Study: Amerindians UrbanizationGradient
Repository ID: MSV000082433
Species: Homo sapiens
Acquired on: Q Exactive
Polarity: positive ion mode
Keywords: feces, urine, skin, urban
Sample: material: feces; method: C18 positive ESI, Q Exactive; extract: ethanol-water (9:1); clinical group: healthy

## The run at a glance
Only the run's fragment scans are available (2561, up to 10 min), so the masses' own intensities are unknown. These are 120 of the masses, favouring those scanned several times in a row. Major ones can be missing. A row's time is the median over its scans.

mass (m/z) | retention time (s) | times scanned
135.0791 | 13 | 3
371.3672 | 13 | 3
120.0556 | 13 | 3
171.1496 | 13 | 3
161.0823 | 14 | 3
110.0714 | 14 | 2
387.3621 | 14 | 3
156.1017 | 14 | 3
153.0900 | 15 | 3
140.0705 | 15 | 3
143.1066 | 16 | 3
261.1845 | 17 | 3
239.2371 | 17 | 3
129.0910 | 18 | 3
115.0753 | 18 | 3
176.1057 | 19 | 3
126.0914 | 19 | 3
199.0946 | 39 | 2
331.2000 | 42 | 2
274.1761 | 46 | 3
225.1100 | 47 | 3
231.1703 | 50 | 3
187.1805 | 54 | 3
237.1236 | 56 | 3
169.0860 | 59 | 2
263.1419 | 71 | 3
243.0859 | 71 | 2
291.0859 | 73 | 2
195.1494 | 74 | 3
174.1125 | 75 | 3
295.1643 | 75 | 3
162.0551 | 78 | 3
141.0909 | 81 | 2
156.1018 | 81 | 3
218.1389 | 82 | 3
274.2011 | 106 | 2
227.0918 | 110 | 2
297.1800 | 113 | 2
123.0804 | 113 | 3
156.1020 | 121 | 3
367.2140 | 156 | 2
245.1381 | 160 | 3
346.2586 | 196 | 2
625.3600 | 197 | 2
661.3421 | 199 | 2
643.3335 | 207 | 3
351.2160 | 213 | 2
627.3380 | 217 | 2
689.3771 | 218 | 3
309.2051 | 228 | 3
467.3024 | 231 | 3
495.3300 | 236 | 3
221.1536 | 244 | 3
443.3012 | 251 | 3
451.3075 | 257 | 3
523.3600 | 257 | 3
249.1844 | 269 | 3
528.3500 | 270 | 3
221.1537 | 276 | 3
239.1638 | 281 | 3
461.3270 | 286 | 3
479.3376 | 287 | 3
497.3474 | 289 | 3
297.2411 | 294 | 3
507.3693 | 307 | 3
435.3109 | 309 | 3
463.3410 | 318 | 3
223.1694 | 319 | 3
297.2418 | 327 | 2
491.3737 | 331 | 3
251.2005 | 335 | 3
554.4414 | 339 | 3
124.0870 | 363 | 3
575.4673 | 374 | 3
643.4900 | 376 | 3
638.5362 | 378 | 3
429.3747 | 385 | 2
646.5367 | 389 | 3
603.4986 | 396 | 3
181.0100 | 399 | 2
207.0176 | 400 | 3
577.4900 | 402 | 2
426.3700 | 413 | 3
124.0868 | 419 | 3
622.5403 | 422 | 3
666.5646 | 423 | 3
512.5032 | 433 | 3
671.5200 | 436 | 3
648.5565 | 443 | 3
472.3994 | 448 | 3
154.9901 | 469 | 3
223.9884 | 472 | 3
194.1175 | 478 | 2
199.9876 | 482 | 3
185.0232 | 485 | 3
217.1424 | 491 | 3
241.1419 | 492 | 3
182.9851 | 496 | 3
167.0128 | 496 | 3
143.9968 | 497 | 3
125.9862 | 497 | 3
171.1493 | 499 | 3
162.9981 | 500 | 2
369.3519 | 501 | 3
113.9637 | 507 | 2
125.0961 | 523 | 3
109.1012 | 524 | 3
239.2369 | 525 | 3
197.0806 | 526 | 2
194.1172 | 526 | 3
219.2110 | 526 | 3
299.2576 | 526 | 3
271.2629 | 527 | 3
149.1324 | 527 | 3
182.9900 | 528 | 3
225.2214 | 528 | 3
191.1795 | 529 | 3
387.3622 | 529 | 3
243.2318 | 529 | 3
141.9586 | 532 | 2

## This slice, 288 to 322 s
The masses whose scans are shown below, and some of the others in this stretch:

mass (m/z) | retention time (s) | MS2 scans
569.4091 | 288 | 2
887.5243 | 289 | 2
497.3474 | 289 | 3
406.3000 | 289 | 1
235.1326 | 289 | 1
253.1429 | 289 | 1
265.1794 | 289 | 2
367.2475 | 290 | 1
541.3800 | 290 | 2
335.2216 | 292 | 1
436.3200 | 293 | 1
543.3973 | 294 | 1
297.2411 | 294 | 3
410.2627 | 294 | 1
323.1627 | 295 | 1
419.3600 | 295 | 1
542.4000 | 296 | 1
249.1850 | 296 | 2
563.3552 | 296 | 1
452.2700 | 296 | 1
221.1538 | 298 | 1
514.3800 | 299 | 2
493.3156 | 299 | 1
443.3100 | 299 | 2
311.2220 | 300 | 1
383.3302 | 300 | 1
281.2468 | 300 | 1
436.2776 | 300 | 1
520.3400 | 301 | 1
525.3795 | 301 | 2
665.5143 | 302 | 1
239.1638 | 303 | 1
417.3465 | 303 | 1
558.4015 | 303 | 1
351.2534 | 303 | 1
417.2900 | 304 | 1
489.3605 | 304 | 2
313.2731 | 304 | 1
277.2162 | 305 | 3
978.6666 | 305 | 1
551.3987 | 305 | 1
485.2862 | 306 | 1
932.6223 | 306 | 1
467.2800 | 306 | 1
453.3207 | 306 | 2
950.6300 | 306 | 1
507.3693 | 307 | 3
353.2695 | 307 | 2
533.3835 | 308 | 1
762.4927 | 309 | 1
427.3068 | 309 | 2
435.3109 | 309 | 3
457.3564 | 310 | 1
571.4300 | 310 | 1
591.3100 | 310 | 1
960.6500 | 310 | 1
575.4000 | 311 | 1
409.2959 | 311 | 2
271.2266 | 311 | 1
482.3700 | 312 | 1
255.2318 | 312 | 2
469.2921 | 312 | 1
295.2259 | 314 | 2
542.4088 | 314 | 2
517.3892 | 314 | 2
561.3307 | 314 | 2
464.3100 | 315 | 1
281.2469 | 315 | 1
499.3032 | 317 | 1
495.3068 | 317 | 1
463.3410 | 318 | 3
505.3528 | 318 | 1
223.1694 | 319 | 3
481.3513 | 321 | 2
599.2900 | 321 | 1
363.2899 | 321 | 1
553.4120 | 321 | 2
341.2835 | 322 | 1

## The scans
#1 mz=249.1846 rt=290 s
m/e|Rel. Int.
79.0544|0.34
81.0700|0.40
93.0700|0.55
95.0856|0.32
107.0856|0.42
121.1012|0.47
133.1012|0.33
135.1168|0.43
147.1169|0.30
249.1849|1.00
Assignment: Peaks explained: 147.1169 C11H15+, 107.0856 C8H11+, 95.0856 C7H11+, 93.0700 C7H9+, 81.0700 C6H9+, 79.0544 C6H7+. Level 3: related to FA 18:4, with -C2H4 (-28.0313 Da). (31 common, 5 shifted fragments) Ion C16H25O2+, neutral C16H24O2. Probably C2H4 fewer (chain two carbons shorter); the site is not known. The scaffold is a hypothesis.

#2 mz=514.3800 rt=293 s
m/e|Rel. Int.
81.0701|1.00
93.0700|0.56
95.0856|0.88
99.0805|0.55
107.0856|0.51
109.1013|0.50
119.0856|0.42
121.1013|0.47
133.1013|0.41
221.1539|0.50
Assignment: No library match. Formula: undetermined. Low-mass fragments fit 109.1013 C8H13+, 107.0856 C8H11+, 95.0856 C7H11+, 93.0700 C7H9+, 81.0701 C6H9+.

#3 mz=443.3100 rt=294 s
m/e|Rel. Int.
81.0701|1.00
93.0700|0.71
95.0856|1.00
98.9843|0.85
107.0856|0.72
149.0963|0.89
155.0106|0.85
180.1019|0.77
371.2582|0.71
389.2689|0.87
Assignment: Tentative composition C26H44NaO4+. Another ion of the same compound would help confirm this.

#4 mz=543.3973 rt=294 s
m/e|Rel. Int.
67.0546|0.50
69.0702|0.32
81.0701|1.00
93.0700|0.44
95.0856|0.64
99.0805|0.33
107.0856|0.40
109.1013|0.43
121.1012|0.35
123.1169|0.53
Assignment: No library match. Formula: undetermined. Low-mass fragments fit 123.1169 C9H15+, 95.0856 C7H11+, 93.0700 C7H9+, 81.0701 C6H9+, 67.0546 C5H7+.

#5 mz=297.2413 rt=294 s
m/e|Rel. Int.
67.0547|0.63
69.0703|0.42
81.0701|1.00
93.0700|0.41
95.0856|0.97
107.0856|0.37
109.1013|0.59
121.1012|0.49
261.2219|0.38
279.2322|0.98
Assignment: Peaks explained: 279.2322 C18H31O2+, 81.0701 C6H9+. The ion is C18H33O3+.

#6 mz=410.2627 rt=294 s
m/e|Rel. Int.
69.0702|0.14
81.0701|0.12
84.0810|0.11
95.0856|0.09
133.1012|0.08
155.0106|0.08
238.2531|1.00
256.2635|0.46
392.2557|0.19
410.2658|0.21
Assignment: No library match. Tentative formulas, best first: C21H36N3O5+ 0.36. Low-mass fragments fit 95.0856 C7H11+, 84.0810 C5H10N+, 81.0701 C6H9+, 69.0702 C5H9+.

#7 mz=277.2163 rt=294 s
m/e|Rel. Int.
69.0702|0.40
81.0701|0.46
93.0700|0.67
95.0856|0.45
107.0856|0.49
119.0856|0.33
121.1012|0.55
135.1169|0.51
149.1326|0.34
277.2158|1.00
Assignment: Assigned ions: 107.0856 C8H11+, 95.0856 C7H11+, 93.0700 C7H9+, 81.0701 C6H9+. The ion is C18H29O2+.

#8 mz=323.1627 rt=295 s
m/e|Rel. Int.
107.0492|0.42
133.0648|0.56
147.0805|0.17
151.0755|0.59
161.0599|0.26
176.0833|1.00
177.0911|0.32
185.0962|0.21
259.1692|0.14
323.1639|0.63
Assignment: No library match. Tentative formulas, best first: C21H23O3+ 0.51. If C21H23O3+: peaks explained: 177.0911 C11H13O2+, 151.0755 C9H11O2+, 133.0648 C9H9O+, 107.0492 C7H7O+.

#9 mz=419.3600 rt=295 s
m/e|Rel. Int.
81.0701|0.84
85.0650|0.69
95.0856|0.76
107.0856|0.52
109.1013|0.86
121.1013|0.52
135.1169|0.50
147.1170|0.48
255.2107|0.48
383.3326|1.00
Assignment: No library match. Formula: undetermined. Low-mass fragments fit 147.1170 C11H15+, 109.1013 C8H13+, 107.0856 C8H11+, 95.0856 C7H11+, 81.0701 C6H9+.

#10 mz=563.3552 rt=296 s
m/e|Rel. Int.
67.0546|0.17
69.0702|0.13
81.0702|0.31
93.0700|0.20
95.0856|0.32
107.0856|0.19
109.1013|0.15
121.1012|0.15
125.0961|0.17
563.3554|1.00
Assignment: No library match. Formula: undetermined. Low-mass fragments fit 107.0856 C8H11+, 95.0856 C7H11+, 93.0700 C7H9+, 81.0702 C6H9+, 67.0546 C5H7+.

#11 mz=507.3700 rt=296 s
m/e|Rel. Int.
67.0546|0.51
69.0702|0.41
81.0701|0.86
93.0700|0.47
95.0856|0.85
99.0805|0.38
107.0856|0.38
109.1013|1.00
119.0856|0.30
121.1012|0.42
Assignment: The ion is C30H51O6+.

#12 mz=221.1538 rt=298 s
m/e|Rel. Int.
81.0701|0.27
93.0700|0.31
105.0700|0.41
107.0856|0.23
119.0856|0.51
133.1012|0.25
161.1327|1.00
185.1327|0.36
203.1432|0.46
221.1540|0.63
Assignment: Level 3: related to the [M+H-H2O]+ ion of Walleminone, C=C1CC(O)C(O)C(C)C(=O)CC2C1CC2(C)C, with -CH2 (-14.0157 Da). (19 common, 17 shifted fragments) That gives C14H21O2+. The link is tentative.

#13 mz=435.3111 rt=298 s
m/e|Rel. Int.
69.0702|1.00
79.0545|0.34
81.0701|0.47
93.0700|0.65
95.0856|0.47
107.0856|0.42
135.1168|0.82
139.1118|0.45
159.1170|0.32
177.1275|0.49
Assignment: The ion is C26H43O5+.

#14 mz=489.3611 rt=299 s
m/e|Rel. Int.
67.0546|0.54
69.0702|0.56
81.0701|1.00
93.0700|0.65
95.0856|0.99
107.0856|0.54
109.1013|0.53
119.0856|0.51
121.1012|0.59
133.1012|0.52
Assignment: The ion is C30H49O5+.

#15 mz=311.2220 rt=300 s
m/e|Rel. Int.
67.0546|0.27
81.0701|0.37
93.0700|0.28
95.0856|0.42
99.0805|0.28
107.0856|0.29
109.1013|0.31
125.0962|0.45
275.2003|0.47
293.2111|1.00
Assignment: Fragment formulas: 293.2111 C18H29O3+, 275.2003 C18H27O2+. The ion is C18H31O4+.

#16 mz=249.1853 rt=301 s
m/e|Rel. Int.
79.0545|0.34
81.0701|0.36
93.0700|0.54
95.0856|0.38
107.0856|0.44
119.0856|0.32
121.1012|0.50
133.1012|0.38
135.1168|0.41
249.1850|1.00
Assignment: The ion is C16H25O2+.

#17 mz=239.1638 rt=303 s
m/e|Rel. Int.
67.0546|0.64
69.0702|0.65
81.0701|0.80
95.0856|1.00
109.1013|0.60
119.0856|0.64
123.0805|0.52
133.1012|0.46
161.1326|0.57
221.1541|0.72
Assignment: Peaks explained: 95.0856 C7H11+, 81.0701 C6H9+. The ion is C14H23O3+.

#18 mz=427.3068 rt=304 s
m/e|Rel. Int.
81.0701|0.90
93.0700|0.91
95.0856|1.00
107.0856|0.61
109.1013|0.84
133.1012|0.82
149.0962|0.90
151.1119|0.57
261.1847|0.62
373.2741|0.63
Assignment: Fragments: 149.0962 C10H13O+, 95.0856 C7H11+, 93.0700 C7H9+, 81.0701 C6H9+. Formula C24H42O6 ([M+H]+), rings plus double bonds: 4. No structure assigned.

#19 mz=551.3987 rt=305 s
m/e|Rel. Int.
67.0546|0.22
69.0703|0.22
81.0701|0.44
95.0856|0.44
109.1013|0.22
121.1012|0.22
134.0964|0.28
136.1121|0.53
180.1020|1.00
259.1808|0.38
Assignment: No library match. Formula: undetermined. Low-mass fragments fit 136.1121 C9H14N+, 134.0964 C9H12N+, 95.0856 C7H11+, 81.0701 C6H9+, 67.0546 C5H7+.

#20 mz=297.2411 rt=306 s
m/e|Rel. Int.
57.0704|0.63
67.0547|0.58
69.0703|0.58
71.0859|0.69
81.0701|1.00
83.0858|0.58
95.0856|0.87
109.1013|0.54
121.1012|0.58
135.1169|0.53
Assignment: Assigned ions: 95.0856 C7H11+, 81.0701 C6H9+, 71.0859 C5H11+, 57.0704 C4H9+. The ion is C18H33O3+.

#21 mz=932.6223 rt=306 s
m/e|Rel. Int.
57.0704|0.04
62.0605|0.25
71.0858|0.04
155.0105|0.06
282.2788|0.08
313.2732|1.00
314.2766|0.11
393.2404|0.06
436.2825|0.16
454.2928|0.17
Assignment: Tentative composition C49H91NO13P+. The call may need more than this one scan.

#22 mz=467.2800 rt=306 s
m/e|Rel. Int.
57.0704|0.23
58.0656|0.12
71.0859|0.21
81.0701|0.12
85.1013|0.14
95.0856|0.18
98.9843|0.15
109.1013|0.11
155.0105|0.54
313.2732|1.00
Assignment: Peaks explained: 313.2732 C19H37O3+, 155.0105 C3H8O5P+, 71.0859 C5H11+, 57.0704 C4H9+. Tentative composition C22H44O8P+.

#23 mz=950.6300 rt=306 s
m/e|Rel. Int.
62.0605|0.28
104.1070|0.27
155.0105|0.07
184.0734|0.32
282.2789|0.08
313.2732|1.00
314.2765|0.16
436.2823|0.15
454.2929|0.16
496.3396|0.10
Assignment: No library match. Formula: undetermined. Low-mass fragments fit 104.1070 C5H14NO+, 62.0605 C2H8NO+. Possible markers: 104.1070 (choline).

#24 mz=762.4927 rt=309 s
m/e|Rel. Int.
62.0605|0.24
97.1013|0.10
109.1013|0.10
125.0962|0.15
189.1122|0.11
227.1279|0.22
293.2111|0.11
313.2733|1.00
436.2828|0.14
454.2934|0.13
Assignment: Fragment formulas: 313.2733 C19H37O3+, 62.0605 C2H8NO+. Ion C39H73NO11P+, likely [M+H]+ of C39H72NO11P; structure open.

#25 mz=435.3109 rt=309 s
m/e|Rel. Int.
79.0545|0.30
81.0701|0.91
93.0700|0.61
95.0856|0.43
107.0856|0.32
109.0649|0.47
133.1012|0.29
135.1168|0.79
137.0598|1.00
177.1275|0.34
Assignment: Tentative composition C26H43O5+.

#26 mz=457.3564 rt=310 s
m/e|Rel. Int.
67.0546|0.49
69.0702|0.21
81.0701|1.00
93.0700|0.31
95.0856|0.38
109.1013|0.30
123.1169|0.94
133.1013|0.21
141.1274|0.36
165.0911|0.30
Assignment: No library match. Formula: undetermined. Low-mass fragments fit 123.1169 C9H15+, 95.0856 C7H11+, 93.0700 C7H9+, 81.0701 C6H9+, 67.0546 C5H7+.

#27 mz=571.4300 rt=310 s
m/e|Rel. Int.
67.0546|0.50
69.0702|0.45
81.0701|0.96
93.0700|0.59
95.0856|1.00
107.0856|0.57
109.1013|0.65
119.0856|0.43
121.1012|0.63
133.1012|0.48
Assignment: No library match. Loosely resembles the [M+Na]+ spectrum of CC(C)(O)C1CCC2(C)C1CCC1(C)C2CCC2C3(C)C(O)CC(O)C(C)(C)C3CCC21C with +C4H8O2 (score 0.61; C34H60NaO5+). Tentative formulas, best first: C31H59N2O7+ 0.16. Low-mass fragments fit 109.1013 C8H13+, 107.0856 C8H11+, 95.0856 C7H11+, 93.0700 C7H9+, 81.0701 C6H9+.

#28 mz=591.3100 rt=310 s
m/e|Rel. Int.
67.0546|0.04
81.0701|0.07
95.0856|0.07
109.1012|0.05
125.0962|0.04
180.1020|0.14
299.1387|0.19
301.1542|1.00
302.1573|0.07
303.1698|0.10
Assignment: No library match. Formula: undetermined. Low-mass fragments fit 95.0856 C7H11+, 81.0701 C6H9+.

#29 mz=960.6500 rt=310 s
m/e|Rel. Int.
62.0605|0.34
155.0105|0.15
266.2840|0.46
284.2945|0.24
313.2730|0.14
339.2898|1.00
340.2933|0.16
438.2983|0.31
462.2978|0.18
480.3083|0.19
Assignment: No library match. Formula: undetermined. Low-mass fragments fit 62.0605 C2H8NO+.

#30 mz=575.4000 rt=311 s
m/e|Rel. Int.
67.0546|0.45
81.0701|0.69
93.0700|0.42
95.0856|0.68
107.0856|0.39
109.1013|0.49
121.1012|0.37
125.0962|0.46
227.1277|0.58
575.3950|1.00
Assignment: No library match. Formula: undetermined. Low-mass fragments fit 109.1013 C8H13+, 95.0856 C7H11+, 93.0700 C7H9+, 81.0701 C6H9+, 67.0546 C5H7+.

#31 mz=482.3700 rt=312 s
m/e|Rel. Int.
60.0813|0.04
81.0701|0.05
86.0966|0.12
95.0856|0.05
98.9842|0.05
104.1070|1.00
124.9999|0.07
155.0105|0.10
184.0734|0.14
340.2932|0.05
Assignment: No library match. Formula: undetermined. Low-mass fragments fit 104.1070 C5H14NO+, 95.0856 C7H11+, 86.0966 C5H12N+, 81.0701 C6H9+. Possible markers: 104.1070 (choline).

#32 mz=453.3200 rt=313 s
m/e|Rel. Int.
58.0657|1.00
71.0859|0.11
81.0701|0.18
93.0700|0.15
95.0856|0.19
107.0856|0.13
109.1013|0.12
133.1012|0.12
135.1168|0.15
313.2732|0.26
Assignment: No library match. Formula: undetermined. Low-mass fragments fit 107.0856 C8H11+, 95.0856 C7H11+, 93.0700 C7H9+, 81.0701 C6H9+, 58.0657 C3H8N+.

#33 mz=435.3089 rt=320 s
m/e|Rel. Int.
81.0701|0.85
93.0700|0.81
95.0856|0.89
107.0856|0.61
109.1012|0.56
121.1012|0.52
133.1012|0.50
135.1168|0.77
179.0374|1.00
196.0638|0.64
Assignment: Tentative composition C26H43O5+.

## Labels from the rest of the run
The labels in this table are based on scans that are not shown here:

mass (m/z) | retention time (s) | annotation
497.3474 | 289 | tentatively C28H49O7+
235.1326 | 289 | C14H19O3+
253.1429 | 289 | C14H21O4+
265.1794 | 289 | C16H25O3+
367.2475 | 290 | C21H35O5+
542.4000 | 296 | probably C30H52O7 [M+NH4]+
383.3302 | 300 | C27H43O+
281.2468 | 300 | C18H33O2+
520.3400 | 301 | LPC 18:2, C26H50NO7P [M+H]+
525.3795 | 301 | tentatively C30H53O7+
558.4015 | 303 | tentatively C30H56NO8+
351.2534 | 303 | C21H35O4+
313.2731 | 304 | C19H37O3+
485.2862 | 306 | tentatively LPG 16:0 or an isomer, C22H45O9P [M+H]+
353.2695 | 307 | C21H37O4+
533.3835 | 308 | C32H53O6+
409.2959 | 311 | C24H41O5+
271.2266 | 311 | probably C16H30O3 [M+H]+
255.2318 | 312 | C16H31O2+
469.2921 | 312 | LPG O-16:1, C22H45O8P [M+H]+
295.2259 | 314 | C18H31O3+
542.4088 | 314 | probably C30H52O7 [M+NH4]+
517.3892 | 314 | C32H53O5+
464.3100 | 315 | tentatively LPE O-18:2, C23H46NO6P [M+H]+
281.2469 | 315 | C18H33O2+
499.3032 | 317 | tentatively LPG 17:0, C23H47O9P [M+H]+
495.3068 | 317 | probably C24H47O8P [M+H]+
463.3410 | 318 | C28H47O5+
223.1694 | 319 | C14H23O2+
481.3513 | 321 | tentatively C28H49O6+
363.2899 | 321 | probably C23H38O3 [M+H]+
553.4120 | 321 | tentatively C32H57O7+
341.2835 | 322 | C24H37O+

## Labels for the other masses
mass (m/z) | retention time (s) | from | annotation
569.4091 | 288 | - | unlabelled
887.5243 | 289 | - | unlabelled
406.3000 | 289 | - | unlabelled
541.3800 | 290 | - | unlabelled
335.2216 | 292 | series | likely an ethoxylated polymer, one of a series with steps of C2H4O
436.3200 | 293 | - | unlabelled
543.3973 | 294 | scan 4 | unlabelled
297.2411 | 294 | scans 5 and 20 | C18H33O3+
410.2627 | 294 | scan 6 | unlabelled
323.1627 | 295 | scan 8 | unlabelled
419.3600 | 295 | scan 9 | unlabelled
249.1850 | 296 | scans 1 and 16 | C16H25O2+
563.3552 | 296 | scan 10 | unlabelled
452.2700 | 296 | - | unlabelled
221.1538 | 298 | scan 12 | C14H21O2+
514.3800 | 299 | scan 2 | unlabelled
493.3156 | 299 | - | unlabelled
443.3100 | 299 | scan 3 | tentatively C26H44NaO4+
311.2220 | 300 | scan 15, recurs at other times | C18H31O4+ (perhaps background, or a peak's tail)
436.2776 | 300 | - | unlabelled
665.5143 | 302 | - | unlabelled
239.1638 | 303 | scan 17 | C14H23O3+
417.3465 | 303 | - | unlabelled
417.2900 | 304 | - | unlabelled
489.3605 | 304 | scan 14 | C30H49O5+
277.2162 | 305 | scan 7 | C18H29O2+
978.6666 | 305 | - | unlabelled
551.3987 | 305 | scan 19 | unlabelled
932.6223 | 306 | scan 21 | tentatively C49H91NO13P+
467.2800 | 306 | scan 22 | tentatively C22H44O8P+
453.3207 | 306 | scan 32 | unlabelled
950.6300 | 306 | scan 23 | unlabelled
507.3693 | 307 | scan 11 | C30H51O6+
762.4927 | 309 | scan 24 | probably C39H72NO11P [M+H]+
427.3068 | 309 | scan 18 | probably C24H42O6 [M+H]+
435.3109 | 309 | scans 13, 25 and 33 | C26H43O5+
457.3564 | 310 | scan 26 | unlabelled
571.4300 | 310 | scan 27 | unlabelled
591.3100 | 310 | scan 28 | unlabelled
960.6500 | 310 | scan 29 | unlabelled
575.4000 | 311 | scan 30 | unlabelled
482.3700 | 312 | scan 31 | unlabelled
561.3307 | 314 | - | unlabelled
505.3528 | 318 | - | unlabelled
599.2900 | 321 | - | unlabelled